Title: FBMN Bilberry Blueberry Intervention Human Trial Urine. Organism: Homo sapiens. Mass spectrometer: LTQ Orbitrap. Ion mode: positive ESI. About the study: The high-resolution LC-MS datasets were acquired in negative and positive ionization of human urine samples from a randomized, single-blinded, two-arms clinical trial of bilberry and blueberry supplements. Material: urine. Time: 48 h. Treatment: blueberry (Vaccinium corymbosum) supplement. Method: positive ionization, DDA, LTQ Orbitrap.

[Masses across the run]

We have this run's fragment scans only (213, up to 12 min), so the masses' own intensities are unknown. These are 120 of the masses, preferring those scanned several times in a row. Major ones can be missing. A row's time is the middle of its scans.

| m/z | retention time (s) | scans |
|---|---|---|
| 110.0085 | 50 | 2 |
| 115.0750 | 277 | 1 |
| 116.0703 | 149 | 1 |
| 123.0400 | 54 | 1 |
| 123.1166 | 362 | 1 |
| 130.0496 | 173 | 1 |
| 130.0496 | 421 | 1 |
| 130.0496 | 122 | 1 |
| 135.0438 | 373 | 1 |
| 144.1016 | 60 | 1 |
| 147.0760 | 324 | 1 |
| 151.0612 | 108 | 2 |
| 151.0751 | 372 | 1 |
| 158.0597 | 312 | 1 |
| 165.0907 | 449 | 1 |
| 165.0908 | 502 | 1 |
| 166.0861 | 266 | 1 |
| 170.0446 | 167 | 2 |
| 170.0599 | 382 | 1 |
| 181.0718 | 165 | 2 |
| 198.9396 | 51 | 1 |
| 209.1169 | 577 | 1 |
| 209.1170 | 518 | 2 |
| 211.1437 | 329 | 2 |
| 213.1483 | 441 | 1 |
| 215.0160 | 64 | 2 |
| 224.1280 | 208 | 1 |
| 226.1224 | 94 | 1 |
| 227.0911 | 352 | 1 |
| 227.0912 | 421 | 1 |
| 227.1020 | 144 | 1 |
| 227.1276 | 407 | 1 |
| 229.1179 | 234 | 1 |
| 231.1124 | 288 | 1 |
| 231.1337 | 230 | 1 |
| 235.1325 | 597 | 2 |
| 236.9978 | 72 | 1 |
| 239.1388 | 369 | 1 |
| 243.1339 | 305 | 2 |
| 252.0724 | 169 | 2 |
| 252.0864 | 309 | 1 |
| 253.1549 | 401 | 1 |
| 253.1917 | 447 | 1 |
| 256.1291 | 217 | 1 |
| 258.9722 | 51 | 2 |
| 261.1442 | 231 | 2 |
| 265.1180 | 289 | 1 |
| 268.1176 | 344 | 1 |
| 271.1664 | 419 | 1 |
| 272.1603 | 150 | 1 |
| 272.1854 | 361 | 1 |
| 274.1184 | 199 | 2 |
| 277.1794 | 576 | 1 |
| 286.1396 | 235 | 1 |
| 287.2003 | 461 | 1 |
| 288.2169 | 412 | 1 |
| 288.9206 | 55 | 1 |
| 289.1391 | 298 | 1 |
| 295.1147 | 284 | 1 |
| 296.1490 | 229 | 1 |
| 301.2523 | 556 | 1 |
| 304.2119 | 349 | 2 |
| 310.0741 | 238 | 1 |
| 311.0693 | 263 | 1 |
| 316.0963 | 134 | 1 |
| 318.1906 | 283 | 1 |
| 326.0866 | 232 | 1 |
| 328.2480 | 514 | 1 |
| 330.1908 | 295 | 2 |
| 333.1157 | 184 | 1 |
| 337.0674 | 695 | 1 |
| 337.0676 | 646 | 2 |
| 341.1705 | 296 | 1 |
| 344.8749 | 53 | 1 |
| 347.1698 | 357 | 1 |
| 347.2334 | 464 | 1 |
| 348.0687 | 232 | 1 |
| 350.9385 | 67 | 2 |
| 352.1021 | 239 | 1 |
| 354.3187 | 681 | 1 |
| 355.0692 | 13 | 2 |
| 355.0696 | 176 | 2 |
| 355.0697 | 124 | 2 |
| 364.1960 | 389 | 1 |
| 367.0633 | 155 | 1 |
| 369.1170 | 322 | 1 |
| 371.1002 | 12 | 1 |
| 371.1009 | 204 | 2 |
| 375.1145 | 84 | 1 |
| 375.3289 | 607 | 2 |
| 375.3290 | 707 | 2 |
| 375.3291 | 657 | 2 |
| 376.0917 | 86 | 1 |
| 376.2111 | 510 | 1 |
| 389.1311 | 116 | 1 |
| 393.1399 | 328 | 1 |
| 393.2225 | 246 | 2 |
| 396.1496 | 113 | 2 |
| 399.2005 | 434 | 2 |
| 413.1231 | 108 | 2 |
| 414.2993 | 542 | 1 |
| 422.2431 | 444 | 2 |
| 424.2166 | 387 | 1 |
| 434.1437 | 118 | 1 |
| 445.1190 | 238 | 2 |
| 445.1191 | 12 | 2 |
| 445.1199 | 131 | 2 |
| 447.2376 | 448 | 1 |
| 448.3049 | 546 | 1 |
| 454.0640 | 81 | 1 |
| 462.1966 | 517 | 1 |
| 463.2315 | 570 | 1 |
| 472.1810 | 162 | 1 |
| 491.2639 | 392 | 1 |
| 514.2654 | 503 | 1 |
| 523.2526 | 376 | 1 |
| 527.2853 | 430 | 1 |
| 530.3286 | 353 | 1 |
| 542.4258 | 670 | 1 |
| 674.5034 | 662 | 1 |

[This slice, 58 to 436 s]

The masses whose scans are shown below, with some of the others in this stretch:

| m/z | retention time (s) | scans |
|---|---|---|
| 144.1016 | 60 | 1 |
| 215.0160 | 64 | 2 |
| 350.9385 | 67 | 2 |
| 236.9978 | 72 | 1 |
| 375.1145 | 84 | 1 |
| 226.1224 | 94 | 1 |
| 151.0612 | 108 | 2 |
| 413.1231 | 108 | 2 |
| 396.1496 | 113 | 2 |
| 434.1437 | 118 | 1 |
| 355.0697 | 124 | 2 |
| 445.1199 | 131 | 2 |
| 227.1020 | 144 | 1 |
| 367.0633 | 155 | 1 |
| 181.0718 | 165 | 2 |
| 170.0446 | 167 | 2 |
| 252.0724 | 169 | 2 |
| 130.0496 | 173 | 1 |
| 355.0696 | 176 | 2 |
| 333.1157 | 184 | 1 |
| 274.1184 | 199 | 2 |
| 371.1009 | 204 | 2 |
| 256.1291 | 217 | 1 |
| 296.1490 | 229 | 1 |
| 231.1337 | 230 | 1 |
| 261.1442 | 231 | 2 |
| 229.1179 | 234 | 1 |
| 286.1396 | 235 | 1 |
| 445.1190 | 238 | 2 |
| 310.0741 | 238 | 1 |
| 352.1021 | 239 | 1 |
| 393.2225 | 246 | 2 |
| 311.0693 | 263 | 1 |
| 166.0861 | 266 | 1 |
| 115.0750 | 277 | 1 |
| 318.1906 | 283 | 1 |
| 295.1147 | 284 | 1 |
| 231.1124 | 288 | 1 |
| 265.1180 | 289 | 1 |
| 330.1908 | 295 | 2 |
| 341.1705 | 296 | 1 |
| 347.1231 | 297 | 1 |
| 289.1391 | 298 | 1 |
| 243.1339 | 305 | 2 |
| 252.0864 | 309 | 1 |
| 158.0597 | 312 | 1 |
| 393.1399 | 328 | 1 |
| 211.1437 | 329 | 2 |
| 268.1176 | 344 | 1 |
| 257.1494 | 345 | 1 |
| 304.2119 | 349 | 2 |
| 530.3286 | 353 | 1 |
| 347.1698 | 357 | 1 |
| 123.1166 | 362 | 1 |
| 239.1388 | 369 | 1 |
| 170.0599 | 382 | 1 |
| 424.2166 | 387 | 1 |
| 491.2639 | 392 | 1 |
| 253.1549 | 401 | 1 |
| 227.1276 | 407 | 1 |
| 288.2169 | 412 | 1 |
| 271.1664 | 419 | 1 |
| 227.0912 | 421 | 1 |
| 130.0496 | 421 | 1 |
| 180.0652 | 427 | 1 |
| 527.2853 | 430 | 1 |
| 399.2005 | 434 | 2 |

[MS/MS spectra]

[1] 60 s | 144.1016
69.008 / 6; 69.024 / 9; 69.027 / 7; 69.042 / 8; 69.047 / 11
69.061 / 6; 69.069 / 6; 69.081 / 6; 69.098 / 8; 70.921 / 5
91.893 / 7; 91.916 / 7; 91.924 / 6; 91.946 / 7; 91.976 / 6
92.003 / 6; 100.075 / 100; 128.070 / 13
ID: The ion is C7H14NO2+.
Annotated peaks: 128.070 C6H10NO2+ loss of CH4; 100.075 C5H10NO+ loss of C2H4O

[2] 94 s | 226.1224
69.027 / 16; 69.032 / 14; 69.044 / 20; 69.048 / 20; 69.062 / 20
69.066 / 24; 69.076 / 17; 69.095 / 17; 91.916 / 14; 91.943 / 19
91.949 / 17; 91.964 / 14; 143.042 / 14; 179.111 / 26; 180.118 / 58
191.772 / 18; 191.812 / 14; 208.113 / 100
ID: Tentative composition C15H16NO+. Much of the strong signal is not assigned to this ion.

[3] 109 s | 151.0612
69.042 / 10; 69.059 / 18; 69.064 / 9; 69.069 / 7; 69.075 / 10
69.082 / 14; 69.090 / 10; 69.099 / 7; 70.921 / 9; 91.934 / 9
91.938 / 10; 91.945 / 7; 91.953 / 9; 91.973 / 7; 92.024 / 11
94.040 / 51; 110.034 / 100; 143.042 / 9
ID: The ion is C6H7N4O+.
Annotated peaks: 110.034 C4H4N3O+ loss of C2H3N; 94.040 C4H4N3+ loss of C2H3NO; 92.024 C4H2N3+ loss of C2H5NO

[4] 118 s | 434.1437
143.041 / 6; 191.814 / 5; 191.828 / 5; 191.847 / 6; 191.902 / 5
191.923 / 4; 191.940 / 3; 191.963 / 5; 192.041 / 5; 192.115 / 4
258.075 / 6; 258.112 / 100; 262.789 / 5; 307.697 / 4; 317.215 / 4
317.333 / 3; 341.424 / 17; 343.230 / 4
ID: Losses from the precursor: C6H8O6 to 258.112. Tentative formulas, best first: C21H24NO9+ 0.28.

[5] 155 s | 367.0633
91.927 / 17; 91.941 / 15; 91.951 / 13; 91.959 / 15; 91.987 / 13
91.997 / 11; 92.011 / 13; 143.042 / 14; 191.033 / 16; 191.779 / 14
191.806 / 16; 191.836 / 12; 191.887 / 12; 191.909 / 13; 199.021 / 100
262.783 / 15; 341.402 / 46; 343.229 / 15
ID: C14H16NaO10+; most likely C14H16O10 as [M+Na]+. No structure assigned. Much of the strong signal is not assigned to this ion.

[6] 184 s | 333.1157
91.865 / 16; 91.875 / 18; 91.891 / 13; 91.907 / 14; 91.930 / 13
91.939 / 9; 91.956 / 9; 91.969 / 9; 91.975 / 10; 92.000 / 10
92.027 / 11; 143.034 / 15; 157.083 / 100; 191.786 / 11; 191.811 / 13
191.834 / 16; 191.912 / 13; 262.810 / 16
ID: Losses from the precursor: C6H8O6 to 157.083.

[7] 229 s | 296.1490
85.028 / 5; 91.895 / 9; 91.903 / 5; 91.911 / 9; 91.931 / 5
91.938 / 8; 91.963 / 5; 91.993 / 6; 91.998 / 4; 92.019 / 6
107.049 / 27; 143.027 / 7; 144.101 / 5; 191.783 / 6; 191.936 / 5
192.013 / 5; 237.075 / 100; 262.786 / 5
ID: The ion is C15H22NO5+.
Annotated peaks: 237.075 C12H13O5+ loss of C3H9N; 144.101 C7H14NO2+; 107.049 C7H7O+; 91.998 CH2NO4+; 85.028 C4H5O2+

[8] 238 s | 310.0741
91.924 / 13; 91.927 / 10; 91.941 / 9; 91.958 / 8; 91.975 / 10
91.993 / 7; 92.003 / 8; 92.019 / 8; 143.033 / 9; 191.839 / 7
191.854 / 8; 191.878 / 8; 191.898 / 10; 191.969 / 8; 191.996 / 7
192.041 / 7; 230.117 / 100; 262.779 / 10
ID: Tentative composition C14H16NO5S+.
Annotated peaks: 230.117 C14H16NO2+ loss of SO3; 191.996 C5H6NO5S+; 143.033 C6H7O4+

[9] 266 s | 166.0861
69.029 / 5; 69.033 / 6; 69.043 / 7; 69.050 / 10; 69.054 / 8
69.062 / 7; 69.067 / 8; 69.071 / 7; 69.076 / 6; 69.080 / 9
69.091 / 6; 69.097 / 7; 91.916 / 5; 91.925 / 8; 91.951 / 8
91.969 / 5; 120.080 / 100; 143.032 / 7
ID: C9H12NO2+; most likely C9H11NO2 as [M+H]+. No structure assigned.
Annotated peaks: 120.080 C8H10N+ loss of CH2O2; 69.071 C5H9+ loss of C4H3NO2; 69.033 C4H5O+ loss of C5H7NO

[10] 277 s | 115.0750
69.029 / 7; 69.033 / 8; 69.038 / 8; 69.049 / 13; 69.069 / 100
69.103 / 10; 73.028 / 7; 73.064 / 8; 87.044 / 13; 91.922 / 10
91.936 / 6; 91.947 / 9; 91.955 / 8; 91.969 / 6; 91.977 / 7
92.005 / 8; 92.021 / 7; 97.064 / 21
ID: C6H11O2+; most likely C6H10O2 as [M+H]+. No structure assigned.
Structure candidates for C6H10O2 [M+H]+, most likely first: Caprolactone, O=C1CCCCCO1, p=0.46; Hexane-2,5-dione, CC(=O)CCC(C)=O, p=0.08; 5-Hexanolide, CC1CCCC(=O)O1, p=0.06; not listed, p=0.40
Annotated peaks: 97.064 C6H9O+ loss of H2O; 87.044 C4H7O2+ loss of C2H4; 73.064 C4H9O+ loss of C2H2O; 73.028 C3H5O2+ loss of C3H6; 69.069 C5H9+ loss of CH2O2; 69.033 C4H5O+ loss of C2H6O

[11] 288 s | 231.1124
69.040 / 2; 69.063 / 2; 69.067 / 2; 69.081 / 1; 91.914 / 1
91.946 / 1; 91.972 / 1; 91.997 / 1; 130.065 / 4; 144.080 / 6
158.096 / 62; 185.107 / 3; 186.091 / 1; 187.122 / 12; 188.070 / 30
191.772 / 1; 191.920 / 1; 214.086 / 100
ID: [M+H]+, C13H14N2O2, CC1NC(C(=O)O)Cc2c1[nH]c1ccccc21, Tetrahydroharman-3-carboxylic acid [level 2]. Compound class: Harmala alkaloids.
Annotated peaks: 214.086 C13H12NO2+ loss of NH3; 188.070 C11H10NO2+ loss of C2H5N; 187.122 C12H15N2+ loss of CO2; 185.107 C12H13N2+ loss of CH2O2; 158.096 C11H12N+ loss of C2H3NO2; 144.080 C10H10N+ loss of C3H5NO2; 130.065 C9H8N+ indolylmethyl (quinolinium)

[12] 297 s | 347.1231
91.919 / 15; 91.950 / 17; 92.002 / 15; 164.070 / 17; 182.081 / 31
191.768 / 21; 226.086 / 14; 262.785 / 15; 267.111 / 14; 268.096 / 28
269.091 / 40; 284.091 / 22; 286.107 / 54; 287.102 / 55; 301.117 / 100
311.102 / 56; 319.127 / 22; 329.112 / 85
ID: C17H19N2O6+; most likely C17H18N2O6 as [M+H]+. No structure assigned.
Structure candidates for C17H18N2O6 [M+H]+, most likely first: Miraxanthin V, O=C(O)C1=CC(=CC=NCCc2ccc(O)c(O)c2)CC(C(=O)O)N1, p=0.08; O=Cc1cc(CCC(=O)O)c(Cc2[nH]c(C=O)cc2CCC(=O)O)[nH]1, p=0.07; not listed, p=0.85
Annotated peaks: 329.112 C17H17N2O5+ loss of H2O; 319.127 C16H19N2O5+ loss of CO; 311.102 C17H15N2O4+ loss of 2 H2O; 301.117 C16H17N2O4+ loss of CH2O2; 287.102 C15H15N2O4+ loss of C2H4O2; 286.107 C16H16NO4+ loss of CH3NO2; 284.091 C16H14NO4+ loss of CH5NO2; 269.091 C15H13N2O3+ loss of C2H6O3; 268.096 C16H14NO3+ loss of CH5NO3; 267.111 C16H15N2O2+ loss of CH4O4; 226.086 C14H12NO2+; 182.081 C9H12NO3+; 164.070 C9H10NO2+

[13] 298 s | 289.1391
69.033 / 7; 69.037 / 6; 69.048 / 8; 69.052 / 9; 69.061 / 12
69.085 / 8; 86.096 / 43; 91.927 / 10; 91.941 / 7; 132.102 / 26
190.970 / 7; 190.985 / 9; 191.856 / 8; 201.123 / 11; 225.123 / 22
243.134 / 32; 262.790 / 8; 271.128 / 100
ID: C12H21N2O6+; most likely C12H20N2O6 as [M+H]+. No structure assigned. Likely class: Carboxylic acids and derivatives.
Annotated peaks: 271.128 C12H19N2O5+ loss of H2O; 243.134 C11H19N2O4+ loss of CH2O2; 225.123 C11H17N2O3+ loss of CH2O2 + H2O; 201.123 C9H17N2O3+ loss of C3H4O3; 132.102 C6H14NO2+; 86.096 C5H12N+; 69.033 C4H5O+

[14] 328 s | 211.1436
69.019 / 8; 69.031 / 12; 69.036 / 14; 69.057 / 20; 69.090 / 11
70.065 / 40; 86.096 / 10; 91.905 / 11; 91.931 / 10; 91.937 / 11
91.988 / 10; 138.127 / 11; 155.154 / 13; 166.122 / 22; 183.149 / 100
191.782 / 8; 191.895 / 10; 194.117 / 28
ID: The ion is C11H19N2O2+. Likely class: Carboxylic acids and derivatives.
Structure candidates for C11H18N2O2 [M+H]+, most likely first: Cyclo(proline-leucine), CC(C)CC1NC(=O)C2CCCN2C1=O, p=0.27; not listed, p=0.73
Annotated peaks: 194.117 C11H16NO2+ loss of NH3; 183.149 C10H19N2O+ loss of CO; 166.122 C10H16NO+ loss of CH3NO; 155.154 C9H19N2+ loss of C2O2; 138.127 C9H16N+ loss of C2H3NO2; 86.096 C5H12N+; 70.065 C4H8N+

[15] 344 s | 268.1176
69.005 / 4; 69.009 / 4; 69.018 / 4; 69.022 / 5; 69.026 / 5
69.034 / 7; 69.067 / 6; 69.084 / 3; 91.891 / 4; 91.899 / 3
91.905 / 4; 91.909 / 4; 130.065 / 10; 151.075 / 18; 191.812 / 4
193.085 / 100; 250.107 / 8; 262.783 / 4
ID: C13H18NO5+; most likely C13H17NO5 as [M+H]+. No structure assigned. Likely class: Carboxylic acids and derivatives.
Annotated peaks: 250.107 C13H16NO4+ loss of H2O; 193.085 C11H13O3+ loss of C2H5NO2; 151.075 C9H11O2+; 130.065 C9H8N+; 69.034 C4H5O+

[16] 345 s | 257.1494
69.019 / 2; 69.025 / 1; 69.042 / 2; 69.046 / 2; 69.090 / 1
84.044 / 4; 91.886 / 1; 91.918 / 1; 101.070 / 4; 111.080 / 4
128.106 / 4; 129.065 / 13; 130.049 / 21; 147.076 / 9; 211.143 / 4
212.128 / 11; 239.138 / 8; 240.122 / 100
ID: C12H21N2O4+; most likely C12H20N2O4 as [M+H]+. No structure assigned. Likely class: Carboxylic acids and derivatives.
Annotated peaks: 240.122 C12H18NO4+ loss of NH3; 239.138 C12H19N2O3+ loss of H2O; 212.128 C11H18NO3+ loss of CH3NO; 147.076 C5H11N2O3+; 130.049 C5H8NO3+; 129.065 C5H9N2O2+; 111.080 C7H11O+

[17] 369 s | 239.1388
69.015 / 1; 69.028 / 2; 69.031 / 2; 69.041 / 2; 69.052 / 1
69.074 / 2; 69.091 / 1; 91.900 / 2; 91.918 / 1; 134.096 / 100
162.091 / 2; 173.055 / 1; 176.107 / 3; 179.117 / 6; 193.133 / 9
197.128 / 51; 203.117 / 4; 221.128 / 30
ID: C12H19N2O3+; most likely C12H18N2O3 as [M+H]+. No structure assigned. Likely class: Carboxylic acids and derivatives.
Structure candidates for C12H18N2O3 [M+H]+, most likely first: CC(=O)NC(CCCCn1cccc1)C(=O)O (in silico), p=0.18; not listed, p=0.82
Annotated peaks: 221.128 C12H17N2O2+ loss of H2O; 197.128 C10H17N2O2+ loss of C2H2O; 193.133 C11H17N2O+ loss of CH2O2; 179.117 C10H15N2O+ loss of C2H4O2; 134.096 C9H12N+

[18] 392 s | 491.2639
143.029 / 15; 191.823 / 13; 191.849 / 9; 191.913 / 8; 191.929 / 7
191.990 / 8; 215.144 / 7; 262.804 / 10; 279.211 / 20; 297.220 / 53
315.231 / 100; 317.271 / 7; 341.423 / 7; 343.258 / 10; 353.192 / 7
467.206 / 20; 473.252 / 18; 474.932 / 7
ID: C27H39O8+; most likely C27H38O8 as [M+H]+. No structure assigned.
Annotated peaks: 473.252 C27H37O7+ loss of H2O; 315.231 C21H31O2+; 297.220 C21H29O+; 279.211 C21H27+

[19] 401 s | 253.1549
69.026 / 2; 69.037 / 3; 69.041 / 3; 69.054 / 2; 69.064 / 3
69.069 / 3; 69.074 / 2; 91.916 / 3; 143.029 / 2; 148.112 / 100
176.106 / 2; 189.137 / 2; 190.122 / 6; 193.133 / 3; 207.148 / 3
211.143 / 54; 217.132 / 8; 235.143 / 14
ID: Tentative composition C13H21N2O3+. Likely class: Carboxylic acids and derivatives.
Annotated peaks: 235.143 C13H19N2O2+ loss of H2O; 211.143 C11H19N2O2+ loss of C2H2O; 190.122 C12H16NO+ loss of CH5NO2; 148.112 C10H14N+

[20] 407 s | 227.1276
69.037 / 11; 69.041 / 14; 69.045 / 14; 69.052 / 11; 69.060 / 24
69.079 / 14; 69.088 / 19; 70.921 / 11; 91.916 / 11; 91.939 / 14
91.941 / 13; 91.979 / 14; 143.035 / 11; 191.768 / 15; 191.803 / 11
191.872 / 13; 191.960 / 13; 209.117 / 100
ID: The ion is C12H19O4+. Much of the strong signal is not assigned to this ion.

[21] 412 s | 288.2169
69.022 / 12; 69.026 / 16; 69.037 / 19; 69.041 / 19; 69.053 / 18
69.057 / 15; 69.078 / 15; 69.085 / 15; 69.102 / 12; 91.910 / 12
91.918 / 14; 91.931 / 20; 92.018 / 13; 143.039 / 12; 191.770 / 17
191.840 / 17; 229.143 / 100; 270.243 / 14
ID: The ion is C15H30NO4+. Much of the strong signal is not assigned to this ion.

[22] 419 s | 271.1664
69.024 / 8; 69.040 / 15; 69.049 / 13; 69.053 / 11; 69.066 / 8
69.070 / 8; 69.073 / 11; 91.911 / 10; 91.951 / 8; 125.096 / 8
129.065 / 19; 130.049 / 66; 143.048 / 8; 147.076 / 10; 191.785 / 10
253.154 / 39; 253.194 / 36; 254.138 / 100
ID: Losses from the precursor: H2O to 253.154.

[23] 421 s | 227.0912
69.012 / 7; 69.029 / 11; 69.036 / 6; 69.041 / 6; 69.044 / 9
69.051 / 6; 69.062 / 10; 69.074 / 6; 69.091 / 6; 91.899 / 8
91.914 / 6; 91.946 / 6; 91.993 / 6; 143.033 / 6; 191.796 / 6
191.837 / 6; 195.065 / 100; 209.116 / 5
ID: C11H15O5+; most likely C11H14O5 as [M+H]+. No structure assigned. Likely class: Benzene and substituted derivatives.
Structure candidates for C11H14O5 [M+H]+, most likely first: methyl 2,4,6-trimethoxybenzoate, COC(=O)c1c(OC)cc(OC)cc1OC, p=0.13; Sarracenin, COC(=O)C1=COC2OC3CC1C2C(C)O3, p=0.07; methyl 2-hydroxy-4,6-dimethoxy-3-methylbenzoate, COC(=O)c1c(OC)cc(OC)c(C)c1O, p=0.04; not listed, p=0.76
Annotated peaks: 195.065 C10H11O4+ loss of CH4O; 143.033 C6H7O4+ loss of C5H8O

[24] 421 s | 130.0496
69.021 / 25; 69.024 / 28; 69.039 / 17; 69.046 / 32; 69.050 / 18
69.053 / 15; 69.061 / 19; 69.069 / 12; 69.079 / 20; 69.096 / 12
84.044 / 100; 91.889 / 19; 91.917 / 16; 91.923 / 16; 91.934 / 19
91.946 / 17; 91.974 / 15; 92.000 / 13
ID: The ion is C5H8NO3+. Much of the strong signal is not assigned to this ion.

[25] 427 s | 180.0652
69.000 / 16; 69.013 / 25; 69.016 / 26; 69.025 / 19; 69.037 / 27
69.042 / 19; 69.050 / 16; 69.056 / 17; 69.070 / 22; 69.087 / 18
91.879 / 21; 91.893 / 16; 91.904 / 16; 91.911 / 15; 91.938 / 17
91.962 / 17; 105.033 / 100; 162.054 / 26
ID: C9H10NO3+; most likely C9H9NO3 as [M+H]+. No structure assigned. Much of the strong signal is not assigned to this ion.

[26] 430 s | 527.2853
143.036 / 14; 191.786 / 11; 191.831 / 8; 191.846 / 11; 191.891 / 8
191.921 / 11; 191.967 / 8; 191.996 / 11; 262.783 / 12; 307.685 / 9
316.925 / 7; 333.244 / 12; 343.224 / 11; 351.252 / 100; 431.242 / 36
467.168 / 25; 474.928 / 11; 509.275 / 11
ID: Tentative composition C27H43O10+.
Annotated peaks: 509.275 C27H41O9+ loss of H2O; 431.242 C25H35O6+; 351.252 C21H35O4+

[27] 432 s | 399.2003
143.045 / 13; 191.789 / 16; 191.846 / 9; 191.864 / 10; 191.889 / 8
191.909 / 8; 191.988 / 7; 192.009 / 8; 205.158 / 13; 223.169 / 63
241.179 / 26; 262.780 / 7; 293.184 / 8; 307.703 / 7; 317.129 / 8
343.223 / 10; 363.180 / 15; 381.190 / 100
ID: Tentative composition C20H31O8+.
Annotated peaks: 381.190 C20H29O7+ loss of H2O; 363.180 C20H27O6+ loss of 2 H2O; 241.179 C14H25O3+; 223.169 C14H23O2+; 205.158 C14H21O+

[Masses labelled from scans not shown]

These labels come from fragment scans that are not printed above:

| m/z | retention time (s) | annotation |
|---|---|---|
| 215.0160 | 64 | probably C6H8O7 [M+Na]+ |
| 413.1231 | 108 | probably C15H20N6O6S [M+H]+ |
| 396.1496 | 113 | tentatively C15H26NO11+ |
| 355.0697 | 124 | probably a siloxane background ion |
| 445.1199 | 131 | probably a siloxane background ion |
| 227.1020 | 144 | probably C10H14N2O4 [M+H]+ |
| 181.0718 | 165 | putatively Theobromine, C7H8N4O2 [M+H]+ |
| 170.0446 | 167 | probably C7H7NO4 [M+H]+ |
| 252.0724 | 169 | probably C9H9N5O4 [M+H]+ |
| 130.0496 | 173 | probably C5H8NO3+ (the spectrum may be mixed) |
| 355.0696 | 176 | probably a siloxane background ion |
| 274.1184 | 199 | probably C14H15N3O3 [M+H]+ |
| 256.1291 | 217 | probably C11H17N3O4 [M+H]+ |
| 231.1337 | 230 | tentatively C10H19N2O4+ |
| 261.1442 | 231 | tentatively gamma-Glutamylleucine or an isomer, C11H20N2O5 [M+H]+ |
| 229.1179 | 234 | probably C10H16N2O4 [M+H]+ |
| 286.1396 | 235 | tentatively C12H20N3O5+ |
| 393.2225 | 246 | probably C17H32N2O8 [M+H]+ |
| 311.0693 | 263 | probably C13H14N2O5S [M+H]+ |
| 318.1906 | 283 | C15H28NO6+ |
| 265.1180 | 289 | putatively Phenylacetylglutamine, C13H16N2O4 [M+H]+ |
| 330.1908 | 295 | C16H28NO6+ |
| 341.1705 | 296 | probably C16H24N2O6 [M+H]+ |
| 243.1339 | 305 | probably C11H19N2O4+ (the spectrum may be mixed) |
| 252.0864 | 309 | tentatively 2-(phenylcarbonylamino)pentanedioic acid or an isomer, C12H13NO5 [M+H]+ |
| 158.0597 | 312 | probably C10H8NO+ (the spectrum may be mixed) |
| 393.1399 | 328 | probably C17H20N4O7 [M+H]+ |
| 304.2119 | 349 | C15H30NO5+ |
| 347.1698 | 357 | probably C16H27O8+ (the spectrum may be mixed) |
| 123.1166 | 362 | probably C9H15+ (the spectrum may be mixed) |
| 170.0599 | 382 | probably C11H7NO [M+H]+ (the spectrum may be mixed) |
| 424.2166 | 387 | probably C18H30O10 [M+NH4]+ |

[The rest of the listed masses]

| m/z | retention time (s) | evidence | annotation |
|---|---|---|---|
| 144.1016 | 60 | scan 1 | C7H14NO2+ |
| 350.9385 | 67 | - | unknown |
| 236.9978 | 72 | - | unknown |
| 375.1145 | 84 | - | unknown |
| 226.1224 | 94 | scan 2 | tentatively C15H16NO+ (the spectrum may be mixed) |
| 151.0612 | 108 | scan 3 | C6H7N4O+ |
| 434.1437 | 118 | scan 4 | unknown |
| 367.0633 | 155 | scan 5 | probably C14H16O10 [M+Na]+ (the spectrum may be mixed) |
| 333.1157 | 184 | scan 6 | unknown |
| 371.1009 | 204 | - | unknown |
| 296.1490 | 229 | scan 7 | C15H22NO5+ |
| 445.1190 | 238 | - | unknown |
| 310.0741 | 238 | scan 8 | tentatively C14H16NO5S+ |
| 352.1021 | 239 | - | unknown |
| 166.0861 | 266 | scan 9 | probably C9H11NO2 [M+H]+ |
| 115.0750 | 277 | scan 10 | probably C6H10O2 [M+H]+ |
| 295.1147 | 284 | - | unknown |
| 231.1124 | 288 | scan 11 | putatively Tetrahydroharman-3-carboxylic acid, C13H14N2O2 [M+H]+ |
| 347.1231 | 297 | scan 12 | probably C17H18N2O6 [M+H]+ |
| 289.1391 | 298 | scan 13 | probably C12H20N2O6 [M+H]+ |
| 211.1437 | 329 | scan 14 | C11H19N2O2+ |
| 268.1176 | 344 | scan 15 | probably C13H17NO5 [M+H]+ |
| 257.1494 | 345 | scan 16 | probably C12H20N2O4 [M+H]+ |
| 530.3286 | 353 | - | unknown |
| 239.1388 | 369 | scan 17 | probably C12H18N2O3 [M+H]+ |
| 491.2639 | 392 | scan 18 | probably C27H38O8 [M+H]+ |
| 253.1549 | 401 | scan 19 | tentatively C13H21N2O3+ |
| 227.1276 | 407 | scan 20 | probably C12H19O4+ (the spectrum may be mixed) |
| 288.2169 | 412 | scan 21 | probably C15H30NO4+ (the spectrum may be mixed) |
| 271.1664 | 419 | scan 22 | unknown |
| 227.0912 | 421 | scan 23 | probably C11H14O5 [M+H]+ |
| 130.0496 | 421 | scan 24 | probably C5H8NO3+ (the spectrum may be mixed) |
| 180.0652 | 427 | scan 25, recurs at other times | probably C9H9NO3 [M+H]+ (the spectrum may be mixed) (perhaps background, or a peak's tail) |
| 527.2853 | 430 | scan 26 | tentatively C27H43O10+ |
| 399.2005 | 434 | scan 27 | tentatively C20H31O8+ |